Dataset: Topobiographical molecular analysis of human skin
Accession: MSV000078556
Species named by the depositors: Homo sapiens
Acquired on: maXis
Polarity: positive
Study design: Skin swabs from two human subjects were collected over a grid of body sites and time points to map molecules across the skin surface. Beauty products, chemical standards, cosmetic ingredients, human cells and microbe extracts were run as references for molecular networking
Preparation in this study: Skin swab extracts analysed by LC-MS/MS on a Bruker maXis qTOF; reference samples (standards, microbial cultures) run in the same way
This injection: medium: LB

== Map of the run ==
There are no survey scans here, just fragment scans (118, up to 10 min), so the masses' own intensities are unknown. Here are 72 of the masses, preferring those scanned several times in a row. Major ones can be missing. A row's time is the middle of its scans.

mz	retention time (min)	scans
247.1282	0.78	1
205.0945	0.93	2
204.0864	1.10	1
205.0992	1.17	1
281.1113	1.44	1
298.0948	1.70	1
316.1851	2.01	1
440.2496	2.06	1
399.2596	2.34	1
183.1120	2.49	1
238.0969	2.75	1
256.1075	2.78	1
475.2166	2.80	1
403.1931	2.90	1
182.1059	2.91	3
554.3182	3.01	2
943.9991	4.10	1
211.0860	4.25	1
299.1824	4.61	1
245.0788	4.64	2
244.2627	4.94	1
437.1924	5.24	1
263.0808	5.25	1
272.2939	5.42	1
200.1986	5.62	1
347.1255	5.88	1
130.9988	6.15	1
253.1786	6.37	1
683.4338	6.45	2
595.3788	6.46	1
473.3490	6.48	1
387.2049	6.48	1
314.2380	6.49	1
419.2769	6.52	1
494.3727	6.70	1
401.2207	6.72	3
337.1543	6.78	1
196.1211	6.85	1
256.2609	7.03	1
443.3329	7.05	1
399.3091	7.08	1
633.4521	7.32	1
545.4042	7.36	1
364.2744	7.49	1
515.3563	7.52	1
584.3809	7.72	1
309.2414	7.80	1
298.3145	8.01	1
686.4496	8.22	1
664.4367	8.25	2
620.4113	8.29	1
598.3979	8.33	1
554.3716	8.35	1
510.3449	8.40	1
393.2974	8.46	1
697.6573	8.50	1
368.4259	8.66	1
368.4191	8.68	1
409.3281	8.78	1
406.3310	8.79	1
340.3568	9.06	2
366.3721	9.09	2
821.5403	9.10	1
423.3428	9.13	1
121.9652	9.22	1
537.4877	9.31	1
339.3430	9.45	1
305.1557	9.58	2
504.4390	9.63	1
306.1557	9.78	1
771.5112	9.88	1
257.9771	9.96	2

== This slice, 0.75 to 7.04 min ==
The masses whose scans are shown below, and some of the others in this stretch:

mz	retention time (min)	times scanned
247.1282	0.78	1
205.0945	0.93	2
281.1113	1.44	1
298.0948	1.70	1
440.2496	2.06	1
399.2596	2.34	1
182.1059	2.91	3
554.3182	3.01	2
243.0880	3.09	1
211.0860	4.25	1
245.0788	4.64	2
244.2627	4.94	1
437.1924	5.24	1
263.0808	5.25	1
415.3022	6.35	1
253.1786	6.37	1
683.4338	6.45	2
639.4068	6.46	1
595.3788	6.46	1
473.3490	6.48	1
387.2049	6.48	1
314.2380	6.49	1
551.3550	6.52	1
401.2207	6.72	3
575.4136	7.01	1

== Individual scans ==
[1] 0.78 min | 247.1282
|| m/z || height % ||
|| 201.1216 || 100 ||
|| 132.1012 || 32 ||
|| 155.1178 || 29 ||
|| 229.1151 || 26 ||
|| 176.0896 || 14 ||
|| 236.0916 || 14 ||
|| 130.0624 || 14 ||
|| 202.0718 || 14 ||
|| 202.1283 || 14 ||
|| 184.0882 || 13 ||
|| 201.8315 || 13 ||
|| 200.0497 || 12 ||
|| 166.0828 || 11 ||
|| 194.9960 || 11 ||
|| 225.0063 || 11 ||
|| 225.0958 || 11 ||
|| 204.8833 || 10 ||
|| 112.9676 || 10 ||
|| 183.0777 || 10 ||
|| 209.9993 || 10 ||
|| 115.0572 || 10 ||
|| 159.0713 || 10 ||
Tentatively aspartylleucine, CC(C)CC(NC(=O)C(N)CC(=O)O)C(=O)O or a related isomer (C10H18N2O5, [M+H]+). Estimated probability 0.55. Class: Carboxylic acids and derivatives. A better scan would help confirm this.

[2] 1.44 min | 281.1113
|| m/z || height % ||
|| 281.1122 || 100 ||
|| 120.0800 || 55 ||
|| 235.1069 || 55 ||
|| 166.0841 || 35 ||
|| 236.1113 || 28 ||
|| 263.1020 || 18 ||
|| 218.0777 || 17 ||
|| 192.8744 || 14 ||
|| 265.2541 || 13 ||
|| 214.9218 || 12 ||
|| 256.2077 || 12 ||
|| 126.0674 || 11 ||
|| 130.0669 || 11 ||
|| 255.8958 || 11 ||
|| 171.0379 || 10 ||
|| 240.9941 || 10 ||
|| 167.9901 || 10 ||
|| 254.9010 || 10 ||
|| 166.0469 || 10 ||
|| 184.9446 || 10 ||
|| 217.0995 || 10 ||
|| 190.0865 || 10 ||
Tentatively Asp-Phe, NC(CC(=O)O)C(=O)NC(Cc1ccccc1)C(=O)O or a related isomer (C13H16N2O5, [M+H]+). Estimated probability 0.56.
Ranked candidates for C13H16N2O5 [M+H]+: Asp-Phe, NC(CC(=O)O)C(=O)NC(Cc1ccccc1)C(=O)O, p=0.35 | H-phe-asp-oh, NC(Cc1ccccc1)C(=O)NC(CC(=O)O)C(=O)O, p=0.05 | beta-aspartyl-phenylalanine, NC(CC(=O)NC(Cc1ccccc1)C(=O)O)C(=O)O, p=0.03 | other, p=0.57

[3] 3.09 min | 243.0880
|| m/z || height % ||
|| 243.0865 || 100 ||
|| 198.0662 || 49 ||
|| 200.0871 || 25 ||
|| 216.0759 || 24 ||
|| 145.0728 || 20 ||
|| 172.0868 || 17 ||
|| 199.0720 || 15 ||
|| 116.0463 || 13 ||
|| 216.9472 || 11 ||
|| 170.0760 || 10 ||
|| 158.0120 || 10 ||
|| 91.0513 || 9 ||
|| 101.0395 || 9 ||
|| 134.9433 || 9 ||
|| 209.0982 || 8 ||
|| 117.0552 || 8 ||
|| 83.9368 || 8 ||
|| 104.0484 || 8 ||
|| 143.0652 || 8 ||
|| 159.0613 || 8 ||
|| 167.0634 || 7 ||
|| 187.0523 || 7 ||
[M+H]+ of C12H10N4O2; best candidate, uncertain: lumichrome, Cc1cc2nc3[nH]c(=O)[nH]c(=O)c3nc2cc1C.

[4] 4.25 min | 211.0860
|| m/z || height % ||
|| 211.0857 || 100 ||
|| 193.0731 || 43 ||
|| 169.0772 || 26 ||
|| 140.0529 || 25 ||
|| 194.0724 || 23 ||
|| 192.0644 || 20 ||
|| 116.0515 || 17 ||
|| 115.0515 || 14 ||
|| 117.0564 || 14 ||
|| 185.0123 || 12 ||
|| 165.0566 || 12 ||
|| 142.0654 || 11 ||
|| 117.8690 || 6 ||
Likely formula C13H10N2O ([M+H]+, ion C13H11N2O+).

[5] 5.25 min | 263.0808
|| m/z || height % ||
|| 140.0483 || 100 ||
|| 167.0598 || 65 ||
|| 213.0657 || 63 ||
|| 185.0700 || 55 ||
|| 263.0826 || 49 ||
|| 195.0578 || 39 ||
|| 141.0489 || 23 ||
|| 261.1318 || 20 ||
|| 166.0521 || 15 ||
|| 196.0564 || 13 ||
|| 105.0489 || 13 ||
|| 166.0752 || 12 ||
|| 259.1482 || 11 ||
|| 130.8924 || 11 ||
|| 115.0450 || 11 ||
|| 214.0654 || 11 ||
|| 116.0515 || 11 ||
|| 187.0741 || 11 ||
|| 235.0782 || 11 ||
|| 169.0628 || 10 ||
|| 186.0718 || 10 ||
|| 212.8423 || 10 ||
Tentative composition C16H11N2O2+. A better scan would help confirm this.

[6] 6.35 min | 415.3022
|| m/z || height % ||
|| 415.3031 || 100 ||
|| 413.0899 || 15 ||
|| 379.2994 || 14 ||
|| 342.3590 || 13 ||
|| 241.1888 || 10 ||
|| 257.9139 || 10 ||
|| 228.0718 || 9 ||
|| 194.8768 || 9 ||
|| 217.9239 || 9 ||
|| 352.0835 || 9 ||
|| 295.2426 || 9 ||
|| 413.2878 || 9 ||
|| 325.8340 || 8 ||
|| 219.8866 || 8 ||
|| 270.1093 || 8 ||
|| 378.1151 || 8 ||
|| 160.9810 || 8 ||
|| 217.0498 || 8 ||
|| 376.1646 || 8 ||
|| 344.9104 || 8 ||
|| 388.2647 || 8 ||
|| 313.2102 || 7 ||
Tentative composition C21H44NaO6+. This ion alone may not settle the call.

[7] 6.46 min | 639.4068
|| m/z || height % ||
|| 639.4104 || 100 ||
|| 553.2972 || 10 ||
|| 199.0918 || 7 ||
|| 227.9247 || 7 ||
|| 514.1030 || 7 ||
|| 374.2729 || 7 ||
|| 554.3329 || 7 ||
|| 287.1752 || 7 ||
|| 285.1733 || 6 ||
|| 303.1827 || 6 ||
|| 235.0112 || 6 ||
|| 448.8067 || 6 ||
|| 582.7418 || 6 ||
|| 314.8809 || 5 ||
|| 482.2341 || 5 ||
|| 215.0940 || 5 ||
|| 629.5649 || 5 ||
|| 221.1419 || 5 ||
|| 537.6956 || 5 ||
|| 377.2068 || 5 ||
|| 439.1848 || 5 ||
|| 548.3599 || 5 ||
Tentative composition C33H60NaO10+. This ion alone may not settle the call.

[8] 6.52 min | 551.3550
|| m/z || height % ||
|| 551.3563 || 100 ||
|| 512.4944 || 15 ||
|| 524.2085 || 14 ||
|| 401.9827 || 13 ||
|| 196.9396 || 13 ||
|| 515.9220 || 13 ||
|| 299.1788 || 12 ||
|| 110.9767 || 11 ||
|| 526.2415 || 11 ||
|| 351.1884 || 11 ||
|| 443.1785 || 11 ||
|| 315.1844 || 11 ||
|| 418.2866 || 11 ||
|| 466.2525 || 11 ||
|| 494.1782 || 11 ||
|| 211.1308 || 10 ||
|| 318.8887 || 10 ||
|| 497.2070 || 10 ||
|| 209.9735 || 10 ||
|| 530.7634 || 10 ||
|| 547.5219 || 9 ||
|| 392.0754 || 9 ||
Tentative composition C29H52NaO8+. This ion alone may not settle the call.

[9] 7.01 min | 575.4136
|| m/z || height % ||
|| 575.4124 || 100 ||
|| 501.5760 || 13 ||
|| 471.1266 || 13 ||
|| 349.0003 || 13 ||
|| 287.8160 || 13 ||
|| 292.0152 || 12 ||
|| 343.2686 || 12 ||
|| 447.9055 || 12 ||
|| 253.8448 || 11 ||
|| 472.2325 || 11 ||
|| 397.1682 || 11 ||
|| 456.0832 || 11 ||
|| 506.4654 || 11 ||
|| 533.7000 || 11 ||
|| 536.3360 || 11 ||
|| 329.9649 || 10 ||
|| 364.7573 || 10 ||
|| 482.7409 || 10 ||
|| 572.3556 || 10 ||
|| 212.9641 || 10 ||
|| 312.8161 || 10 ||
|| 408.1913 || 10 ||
Tentative composition C29H60NaO9+. This ion alone may not settle the call. Some main peaks are unassigned, so the spectrum may be mixed.

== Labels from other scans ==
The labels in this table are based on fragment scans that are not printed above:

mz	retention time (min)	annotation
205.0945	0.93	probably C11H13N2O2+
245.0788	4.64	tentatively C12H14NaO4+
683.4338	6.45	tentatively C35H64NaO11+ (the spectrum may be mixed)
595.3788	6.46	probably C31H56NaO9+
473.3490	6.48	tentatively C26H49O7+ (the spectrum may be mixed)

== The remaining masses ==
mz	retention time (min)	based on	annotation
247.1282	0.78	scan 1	tentatively aspartylleucine or an isomer, C10H18N2O5 [M+H]+
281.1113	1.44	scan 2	tentatively Asp-Phe or an isomer, C13H16N2O5 [M+H]+
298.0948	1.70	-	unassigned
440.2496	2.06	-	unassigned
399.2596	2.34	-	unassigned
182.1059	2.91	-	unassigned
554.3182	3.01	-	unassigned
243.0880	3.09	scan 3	tentatively lumichrome, C12H10N4O2 [M+H]+
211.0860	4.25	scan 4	probably C13H10N2O [M+H]+
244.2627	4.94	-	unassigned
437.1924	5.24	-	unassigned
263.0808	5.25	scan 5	tentatively C16H11N2O2+
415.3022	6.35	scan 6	tentatively C21H44NaO6+
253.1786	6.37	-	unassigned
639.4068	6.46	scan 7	tentatively C33H60NaO10+
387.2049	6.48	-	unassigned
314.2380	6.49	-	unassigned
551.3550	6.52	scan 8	tentatively C29H52NaO8+
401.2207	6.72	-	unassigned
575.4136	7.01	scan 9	tentatively C29H60NaO9+ (the spectrum may be mixed)